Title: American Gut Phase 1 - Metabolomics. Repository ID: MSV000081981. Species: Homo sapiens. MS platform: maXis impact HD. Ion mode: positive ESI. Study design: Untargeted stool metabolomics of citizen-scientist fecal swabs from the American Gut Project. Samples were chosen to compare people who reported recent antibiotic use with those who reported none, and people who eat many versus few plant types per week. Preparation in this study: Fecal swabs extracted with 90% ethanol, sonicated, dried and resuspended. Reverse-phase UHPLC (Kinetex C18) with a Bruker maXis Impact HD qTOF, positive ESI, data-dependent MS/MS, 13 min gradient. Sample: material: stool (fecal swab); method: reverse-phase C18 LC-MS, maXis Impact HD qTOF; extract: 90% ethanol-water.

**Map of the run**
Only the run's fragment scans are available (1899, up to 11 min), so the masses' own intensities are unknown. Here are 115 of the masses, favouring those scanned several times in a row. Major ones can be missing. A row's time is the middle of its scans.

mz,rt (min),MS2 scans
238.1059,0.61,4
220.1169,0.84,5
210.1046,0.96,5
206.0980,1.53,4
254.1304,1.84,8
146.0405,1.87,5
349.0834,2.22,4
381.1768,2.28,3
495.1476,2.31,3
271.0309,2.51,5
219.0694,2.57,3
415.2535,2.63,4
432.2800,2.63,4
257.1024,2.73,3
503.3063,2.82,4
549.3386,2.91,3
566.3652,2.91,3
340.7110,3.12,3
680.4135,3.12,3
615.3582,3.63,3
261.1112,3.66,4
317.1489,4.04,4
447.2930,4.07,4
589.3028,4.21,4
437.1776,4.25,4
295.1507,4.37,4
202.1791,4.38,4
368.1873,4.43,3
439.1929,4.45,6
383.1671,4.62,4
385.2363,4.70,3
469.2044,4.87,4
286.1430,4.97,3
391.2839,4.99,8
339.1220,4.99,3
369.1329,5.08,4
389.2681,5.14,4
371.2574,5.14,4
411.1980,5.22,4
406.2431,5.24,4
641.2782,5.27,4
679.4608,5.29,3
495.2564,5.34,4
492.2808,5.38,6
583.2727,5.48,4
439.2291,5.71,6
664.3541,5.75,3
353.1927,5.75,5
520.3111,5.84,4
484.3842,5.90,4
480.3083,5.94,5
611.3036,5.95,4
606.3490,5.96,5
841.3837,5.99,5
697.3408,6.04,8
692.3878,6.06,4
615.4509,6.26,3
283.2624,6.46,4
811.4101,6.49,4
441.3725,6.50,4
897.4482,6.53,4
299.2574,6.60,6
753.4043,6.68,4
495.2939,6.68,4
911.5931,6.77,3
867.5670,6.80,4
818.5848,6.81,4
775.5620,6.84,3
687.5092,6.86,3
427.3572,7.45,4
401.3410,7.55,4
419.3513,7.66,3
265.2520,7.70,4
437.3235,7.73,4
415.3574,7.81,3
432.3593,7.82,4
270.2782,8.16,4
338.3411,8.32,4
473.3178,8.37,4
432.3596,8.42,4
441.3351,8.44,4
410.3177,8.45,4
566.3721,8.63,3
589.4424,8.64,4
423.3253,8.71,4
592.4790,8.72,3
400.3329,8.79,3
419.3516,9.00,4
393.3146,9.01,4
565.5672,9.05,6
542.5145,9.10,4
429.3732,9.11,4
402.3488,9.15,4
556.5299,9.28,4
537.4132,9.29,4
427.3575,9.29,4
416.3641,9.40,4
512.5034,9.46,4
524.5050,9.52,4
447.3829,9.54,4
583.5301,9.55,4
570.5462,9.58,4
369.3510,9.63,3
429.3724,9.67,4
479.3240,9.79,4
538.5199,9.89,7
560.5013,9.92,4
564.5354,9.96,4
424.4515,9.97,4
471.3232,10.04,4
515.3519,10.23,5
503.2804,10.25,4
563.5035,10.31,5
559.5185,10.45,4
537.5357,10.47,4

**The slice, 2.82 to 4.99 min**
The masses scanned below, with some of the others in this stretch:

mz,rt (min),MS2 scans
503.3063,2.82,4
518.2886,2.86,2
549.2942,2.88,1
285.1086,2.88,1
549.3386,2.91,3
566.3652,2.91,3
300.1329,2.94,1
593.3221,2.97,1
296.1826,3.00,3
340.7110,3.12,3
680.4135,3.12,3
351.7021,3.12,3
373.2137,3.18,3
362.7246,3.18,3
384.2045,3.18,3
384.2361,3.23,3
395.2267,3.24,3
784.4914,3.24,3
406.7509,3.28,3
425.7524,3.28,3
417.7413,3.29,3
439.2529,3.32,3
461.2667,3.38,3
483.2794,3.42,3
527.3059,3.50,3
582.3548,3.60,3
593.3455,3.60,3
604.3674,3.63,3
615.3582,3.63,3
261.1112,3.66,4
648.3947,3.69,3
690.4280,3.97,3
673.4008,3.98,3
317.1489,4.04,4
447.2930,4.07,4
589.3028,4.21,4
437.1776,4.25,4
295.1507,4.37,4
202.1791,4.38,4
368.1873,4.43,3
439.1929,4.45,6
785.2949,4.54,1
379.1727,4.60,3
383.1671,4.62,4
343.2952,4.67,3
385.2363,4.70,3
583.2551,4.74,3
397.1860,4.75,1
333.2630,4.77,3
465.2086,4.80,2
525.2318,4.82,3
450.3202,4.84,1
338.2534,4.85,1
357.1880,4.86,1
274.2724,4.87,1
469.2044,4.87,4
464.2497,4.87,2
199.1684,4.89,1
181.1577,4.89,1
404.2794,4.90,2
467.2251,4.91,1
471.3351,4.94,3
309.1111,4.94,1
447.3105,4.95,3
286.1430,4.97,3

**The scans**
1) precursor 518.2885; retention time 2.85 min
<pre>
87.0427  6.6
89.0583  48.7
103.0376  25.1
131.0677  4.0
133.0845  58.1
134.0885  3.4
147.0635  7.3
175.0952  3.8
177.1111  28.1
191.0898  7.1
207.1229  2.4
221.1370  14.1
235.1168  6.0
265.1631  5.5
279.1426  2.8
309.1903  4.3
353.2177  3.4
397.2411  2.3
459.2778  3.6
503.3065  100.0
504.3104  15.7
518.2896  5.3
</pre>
Low-mass fragments fit 103.0376 C4H7O3+, 89.0583 C4H9O2+, 87.0427 C4H7O2+.

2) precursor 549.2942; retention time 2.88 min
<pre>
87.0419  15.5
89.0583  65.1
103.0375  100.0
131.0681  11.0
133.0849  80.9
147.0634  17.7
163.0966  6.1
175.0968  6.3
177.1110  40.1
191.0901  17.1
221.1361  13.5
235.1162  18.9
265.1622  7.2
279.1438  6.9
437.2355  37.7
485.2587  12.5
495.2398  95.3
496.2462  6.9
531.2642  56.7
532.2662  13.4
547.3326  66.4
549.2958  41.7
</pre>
Low-mass fragments fit 103.0375 C4H7O3+, 89.0583 C4H9O2+.

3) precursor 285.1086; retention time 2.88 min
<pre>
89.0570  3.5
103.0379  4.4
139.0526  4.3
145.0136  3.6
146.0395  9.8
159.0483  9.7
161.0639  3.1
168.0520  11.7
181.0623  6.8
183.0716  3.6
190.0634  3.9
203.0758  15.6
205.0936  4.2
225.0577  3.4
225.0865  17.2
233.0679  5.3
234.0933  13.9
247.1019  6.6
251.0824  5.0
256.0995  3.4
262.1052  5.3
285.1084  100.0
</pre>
Ion formula probably C15H18NaO4+. A better scan would help confirm this.

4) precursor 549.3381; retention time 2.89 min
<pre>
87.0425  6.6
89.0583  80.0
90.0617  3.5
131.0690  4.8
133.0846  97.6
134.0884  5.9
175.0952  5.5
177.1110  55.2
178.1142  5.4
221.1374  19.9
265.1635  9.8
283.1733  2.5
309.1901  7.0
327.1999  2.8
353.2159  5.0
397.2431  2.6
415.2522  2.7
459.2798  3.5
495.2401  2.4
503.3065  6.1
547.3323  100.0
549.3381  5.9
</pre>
Low-mass fragments fit 89.0583 C4H9O2+, 87.0425 C4H7O2+.

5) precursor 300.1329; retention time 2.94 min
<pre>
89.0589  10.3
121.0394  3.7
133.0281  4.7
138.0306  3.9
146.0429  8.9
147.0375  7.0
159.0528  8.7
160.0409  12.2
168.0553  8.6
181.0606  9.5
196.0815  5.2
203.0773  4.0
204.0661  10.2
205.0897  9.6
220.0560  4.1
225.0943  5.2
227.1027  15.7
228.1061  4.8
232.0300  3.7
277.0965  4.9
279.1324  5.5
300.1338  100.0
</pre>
Ion formula probably C11H19ClN7O+. A better scan would help confirm this.

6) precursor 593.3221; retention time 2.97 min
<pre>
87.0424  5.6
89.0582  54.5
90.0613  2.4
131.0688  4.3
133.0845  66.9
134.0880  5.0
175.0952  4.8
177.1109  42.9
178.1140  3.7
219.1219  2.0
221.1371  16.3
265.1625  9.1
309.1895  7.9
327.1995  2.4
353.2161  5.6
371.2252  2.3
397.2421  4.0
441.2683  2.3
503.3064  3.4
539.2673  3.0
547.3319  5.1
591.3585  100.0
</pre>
Low-mass fragments fit 89.0582 C4H9O2+, 87.0424 C4H7O2+.

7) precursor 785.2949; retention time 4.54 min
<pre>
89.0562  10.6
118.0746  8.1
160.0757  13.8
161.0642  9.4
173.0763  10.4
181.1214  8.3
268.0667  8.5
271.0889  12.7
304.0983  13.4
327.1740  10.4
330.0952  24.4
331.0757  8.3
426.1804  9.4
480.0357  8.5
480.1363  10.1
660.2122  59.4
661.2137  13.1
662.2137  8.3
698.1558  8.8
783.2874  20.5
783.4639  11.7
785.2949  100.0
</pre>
No annotation.

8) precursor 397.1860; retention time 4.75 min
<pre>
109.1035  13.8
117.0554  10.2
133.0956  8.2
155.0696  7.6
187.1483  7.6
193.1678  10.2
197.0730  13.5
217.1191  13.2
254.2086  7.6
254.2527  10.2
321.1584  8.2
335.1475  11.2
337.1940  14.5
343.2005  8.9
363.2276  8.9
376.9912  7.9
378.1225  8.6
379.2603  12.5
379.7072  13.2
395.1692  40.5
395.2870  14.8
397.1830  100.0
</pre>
Ion formula probably C18H30NaO8+. Another ion of the same compound would help confirm this.

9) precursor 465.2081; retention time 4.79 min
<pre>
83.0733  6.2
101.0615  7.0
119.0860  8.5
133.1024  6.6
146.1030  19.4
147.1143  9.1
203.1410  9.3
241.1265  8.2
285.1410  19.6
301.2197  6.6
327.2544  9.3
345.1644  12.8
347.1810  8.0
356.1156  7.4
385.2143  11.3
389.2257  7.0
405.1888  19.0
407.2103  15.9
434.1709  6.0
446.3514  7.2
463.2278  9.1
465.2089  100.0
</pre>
Ion formula probably C22H34NaO9+. A better scan would help confirm this.

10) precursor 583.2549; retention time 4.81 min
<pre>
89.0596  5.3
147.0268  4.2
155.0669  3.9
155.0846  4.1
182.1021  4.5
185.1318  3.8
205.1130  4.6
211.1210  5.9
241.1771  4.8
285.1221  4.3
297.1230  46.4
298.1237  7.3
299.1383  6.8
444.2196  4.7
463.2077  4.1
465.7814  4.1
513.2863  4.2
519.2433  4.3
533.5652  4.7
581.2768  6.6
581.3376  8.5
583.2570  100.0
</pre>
Low-mass fragments fit 155.0846 C12H11+, 89.0596 C4H9O2+.

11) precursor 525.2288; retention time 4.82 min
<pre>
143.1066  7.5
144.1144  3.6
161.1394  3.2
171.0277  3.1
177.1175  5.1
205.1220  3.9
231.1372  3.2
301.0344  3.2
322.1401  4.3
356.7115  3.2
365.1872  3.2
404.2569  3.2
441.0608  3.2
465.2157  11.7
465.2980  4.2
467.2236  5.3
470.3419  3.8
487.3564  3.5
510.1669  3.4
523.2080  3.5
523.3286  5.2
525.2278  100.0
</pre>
Ion formula probably C24H38NaO11+. A better scan would help confirm this.

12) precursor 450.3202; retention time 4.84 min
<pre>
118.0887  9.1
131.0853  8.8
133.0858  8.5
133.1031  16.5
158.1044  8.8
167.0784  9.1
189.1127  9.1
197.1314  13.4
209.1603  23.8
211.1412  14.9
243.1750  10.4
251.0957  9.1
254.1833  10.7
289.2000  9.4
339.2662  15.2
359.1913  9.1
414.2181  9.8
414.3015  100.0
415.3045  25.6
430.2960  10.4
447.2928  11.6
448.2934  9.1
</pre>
Peaks explained: 339.2662 C24H35O+, 289.2000 C15H29O5+, 197.1314 C15H17+, 131.0853 C10H11+. Ion formula C26H44NO5+; adduct and structure open.

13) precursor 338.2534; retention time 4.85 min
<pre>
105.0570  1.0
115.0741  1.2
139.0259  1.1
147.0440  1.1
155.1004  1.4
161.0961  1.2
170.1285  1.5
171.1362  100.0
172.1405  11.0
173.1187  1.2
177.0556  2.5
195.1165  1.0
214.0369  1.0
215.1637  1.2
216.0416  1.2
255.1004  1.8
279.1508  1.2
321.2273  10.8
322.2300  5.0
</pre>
Fragment formulas: 321.2273 C16H33O6+, 171.1362 C10H19O2+. [M+NH4]+ of C16H32O6; best candidate, uncertain: 2-[2-[2-(2-hydroxyethoxy)ethoxy]ethoxy]ethyl octanoate, CCCCCCCC(=O)OCCOCCOCCOCCO. Confidence 0.70. Likely class: Fatty Acyls.
Ranked candidates for C16H32O6 [M+NH4]+:
  2-[2-[2-(2-hydroxyethoxy)ethoxy]ethoxy]ethyl octanoate, CCCCCCCC(=O)OCCOCCOCCOCCO (0.70)
  CCCCC(CC)C(=O)OCCOCCOCCOCCO (0.04)
  not listed (0.26)

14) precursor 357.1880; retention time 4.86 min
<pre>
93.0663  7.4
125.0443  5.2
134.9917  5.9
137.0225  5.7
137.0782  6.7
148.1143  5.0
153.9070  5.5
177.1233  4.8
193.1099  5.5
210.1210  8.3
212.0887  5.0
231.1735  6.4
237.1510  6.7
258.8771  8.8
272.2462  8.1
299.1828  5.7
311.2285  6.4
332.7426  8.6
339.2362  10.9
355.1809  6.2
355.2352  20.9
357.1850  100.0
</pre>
Ion formula probably C18H29O7+. Another ion of the same compound would help confirm this.

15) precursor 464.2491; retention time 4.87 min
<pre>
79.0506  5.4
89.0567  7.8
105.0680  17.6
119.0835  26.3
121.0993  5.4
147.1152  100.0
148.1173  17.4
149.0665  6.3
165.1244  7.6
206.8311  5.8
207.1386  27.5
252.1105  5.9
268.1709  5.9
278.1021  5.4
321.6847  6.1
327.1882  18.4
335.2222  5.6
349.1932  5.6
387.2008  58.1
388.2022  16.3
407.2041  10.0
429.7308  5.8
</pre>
Likely formula C21H34O10 ([M+NH4]+, ion C21H38NO10+). A better scan would help confirm this. Confidence 0.86.

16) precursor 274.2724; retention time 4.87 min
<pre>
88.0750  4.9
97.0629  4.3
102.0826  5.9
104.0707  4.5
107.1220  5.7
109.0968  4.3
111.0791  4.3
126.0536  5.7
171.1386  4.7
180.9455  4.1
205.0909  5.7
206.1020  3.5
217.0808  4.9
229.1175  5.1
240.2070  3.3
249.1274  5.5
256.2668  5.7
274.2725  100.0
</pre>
Ion formula probably C16H36NO2+. A better scan would help confirm this.

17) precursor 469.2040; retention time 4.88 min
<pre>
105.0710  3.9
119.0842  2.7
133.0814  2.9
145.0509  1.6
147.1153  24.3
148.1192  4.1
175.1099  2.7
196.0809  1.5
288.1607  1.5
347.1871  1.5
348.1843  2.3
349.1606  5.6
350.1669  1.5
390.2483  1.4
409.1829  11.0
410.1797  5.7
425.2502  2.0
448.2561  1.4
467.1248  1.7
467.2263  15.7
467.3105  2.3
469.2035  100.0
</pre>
Elutes with scan 15, and the two masses fit one molecule, C21H34O10, as [M+NH4]+ there and [M+Na]+ here. So this ion is probably C21H34NaO10+.

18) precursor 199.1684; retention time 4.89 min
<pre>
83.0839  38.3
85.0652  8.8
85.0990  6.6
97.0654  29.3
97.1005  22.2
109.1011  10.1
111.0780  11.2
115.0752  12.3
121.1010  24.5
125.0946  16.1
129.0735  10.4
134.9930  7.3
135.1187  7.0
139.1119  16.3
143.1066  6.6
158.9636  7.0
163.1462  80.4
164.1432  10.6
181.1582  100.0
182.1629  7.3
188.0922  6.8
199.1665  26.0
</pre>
Fragments: 181.1582 C12H21O+, 163.1462 C12H19+, 97.0654 C6H9O+, 83.0839 C6H11+. Ion formula C12H23O2+; adduct and structure open. Confidence 1.00. Likely class: Lactones.

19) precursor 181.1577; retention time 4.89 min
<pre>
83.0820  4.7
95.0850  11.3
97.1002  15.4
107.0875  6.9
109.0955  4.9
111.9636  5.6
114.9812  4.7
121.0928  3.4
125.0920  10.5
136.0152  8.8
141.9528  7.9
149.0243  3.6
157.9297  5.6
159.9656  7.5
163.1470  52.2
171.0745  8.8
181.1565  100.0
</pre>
Peaks explained: 163.1470 C12H19+, 97.1002 C7H13+, 95.0850 C7H11+. Likely formula C12H20O ([M+H]+, ion C12H21O+). Confidence 0.88.
Ranked candidates:
  12-Hydroxy lauric acid, O=C(O)CCCCCCCCCCCO as [M+H-2H2O]+ (0.13)
  5-methyl-7-oxaspiro[5.6]dodec-9-ene, CC1CCCCC12CCC=CCO2 as [M+H]+ (0.06)
  4a,8a-dimethyl-3,4,5,6,7,8-hexahydro-2H-naphthalen-1-one, CC12CCCCC1(C)C(=O)CCC2 as [M+H]+ (0.05)
  not listed (0.76)

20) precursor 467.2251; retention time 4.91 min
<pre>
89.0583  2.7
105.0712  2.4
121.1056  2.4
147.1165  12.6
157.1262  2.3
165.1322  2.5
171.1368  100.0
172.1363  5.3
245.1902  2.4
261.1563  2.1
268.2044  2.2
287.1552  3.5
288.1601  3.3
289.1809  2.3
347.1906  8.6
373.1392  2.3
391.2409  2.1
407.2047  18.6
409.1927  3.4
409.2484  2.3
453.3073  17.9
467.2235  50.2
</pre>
Ion formula probably C22H36NaO9+. A better scan would help confirm this. Confidence 0.79.

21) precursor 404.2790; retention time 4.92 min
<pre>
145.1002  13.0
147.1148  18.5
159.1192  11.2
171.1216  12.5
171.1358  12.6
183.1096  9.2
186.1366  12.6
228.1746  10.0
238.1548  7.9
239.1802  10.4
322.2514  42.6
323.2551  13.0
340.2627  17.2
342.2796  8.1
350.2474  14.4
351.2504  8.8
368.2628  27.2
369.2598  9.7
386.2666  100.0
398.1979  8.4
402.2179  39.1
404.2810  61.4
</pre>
Neutral losses: H2O to 386.2666, 3 H2O to 350.2474, CH2O2 + H2O to 340.2627. Low-mass fragments fit 145.1002 C11H13+.

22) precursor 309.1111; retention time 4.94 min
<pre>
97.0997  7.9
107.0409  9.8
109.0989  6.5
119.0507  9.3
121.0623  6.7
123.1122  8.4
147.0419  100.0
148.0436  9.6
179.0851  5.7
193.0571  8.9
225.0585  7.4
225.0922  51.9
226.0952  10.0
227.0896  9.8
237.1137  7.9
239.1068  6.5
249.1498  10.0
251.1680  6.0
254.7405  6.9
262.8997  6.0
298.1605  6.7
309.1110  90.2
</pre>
Peaks explained: 239.1068 C16H15O2+, 147.0419 C9H7O2+. Likely formula C19H16O4 ([M+H]+, ion C19H17O4+). Confidence 0.94.
Ranked candidates for C19H16O4 [M+H]+:
  Bisdemethoxycurcumin, O=C(C=Cc1ccc(O)cc1)CC(=O)C=Cc1ccc(O)cc1 (0.26)
  5-hydroxy-1,7-bis(4-hydroxyphenyl)hepta-1,4,6-trien-3-one, O=C(C=Cc1ccc(O)cc1)C=C(O)C=Cc1ccc(O)cc1 (0.22)
  O=C(C=Cc1ccc(O)cc1)CC(=O)C=Cc1ccccc1O (0.04)
  5-hydroxy-1,7-bis(3-hydroxyphenyl)hepta-1,4,6-trien-3-one, O=C(C=Cc1cccc(O)c1)C=C(O)C=Cc1cccc(O)c1 (0.03)
  not listed (0.45)

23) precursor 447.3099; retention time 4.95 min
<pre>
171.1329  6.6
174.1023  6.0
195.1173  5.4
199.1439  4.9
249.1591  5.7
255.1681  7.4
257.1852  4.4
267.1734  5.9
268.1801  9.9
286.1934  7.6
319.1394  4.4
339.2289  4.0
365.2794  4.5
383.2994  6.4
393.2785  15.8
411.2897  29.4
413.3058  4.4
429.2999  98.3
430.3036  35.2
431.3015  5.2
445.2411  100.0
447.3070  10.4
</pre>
Assigned product ions: 429.2999 C27H41O4+, 411.2897 C27H39O3+, 393.2785 C27H37O2+. Ion formula C27H43O5+; adduct and structure open. Confidence 0.97.

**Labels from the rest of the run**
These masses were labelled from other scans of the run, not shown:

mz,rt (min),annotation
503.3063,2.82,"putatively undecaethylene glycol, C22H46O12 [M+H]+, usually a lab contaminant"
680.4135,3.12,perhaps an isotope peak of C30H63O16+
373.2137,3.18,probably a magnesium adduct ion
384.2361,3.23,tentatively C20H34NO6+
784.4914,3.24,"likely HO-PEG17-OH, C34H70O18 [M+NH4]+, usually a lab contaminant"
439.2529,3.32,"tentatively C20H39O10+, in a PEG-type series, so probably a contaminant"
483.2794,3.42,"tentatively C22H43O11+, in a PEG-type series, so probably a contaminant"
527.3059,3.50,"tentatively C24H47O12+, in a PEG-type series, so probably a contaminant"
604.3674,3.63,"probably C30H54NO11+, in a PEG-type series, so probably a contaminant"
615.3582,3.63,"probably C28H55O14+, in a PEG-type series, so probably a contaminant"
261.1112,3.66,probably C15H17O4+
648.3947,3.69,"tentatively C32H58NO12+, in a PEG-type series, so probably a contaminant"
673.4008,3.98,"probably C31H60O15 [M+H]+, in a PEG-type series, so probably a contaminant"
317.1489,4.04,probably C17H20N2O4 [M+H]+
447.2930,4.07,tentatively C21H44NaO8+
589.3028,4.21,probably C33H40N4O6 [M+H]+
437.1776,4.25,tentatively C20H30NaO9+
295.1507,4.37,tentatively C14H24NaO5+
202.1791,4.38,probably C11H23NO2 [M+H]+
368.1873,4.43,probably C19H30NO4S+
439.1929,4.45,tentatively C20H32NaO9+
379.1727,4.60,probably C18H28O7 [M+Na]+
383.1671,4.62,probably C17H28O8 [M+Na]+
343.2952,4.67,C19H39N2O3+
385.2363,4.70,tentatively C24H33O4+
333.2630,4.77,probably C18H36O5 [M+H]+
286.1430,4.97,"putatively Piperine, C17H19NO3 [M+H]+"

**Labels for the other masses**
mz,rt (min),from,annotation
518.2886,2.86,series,"likely a PEG-type polymer or detergent, one of a series with steps of C2H4O"
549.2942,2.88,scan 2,unknown
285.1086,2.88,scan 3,"tentatively C15H18NaO4+, in a PEG-type series, so probably a contaminant"
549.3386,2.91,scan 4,unknown
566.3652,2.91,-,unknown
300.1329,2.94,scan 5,tentatively C11H19ClN7O+
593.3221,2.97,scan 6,unknown
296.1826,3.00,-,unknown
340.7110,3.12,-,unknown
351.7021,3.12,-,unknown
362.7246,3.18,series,"likely a PEG-type polymer or detergent, one of a series with steps of C2H4O"
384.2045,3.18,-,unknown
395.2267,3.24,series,"likely a PEG-type polymer or detergent, one of a series with steps of C2H4O"
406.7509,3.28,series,"likely a PEG-type polymer or detergent, one of a series with steps of C2H4O"
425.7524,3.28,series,"likely a PEG-type polymer or detergent, one of a series with steps of C2H4O"
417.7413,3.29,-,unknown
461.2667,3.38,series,"likely a PEG-type polymer or detergent, one of a series with steps of C2H4O"
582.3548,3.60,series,"likely a PEG-type polymer or detergent, one of a series with steps of C2H4O"
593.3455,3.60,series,"likely a PEG-type polymer or detergent, one of a series with steps of C2H4O"
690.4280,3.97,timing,"probably [M+NH4]+ of the molecule that gives 673.4008 (C31H60O15), in a PEG-type series, so probably a contaminant"
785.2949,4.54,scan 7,unknown
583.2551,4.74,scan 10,unknown
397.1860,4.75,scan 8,tentatively C18H30NaO8+
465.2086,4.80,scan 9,tentatively C22H34NaO9+
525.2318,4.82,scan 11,tentatively C24H38NaO11+
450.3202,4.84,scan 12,probably C26H44NO5+
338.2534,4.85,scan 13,"tentatively 2-[2-[2-(2-hydroxyethoxy)ethoxy]ethoxy]ethyl octanoate, C16H32O6 [M+NH4]+, usually a lab contaminant"
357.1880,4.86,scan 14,tentatively C18H29O7+
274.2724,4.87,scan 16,tentatively C16H36NO2+
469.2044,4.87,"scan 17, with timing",probably [M+Na]+ of the molecule that gives 464.2497 (C21H34O10)
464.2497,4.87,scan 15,probably C21H34O10 [M+NH4]+
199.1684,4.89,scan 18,C12H23O2+
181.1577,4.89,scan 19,probably C12H20O [M+H]+
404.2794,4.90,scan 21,unknown
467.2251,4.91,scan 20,tentatively C22H36NaO9+
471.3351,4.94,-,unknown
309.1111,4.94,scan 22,probably C19H16O4 [M+H]+
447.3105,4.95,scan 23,C27H43O5+

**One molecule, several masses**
- At 3.98 min, 2 masses probably come from one molecule, C31H60O15, in a PEG-type series, so probably a contaminant: 673.4008 [M+H]+ and 690.4280 [M+NH4]+.
- At 4.87 min, 2 masses probably come from one molecule, C21H34O10: 464.2497 [M+NH4]+ and 469.2044 [M+Na]+.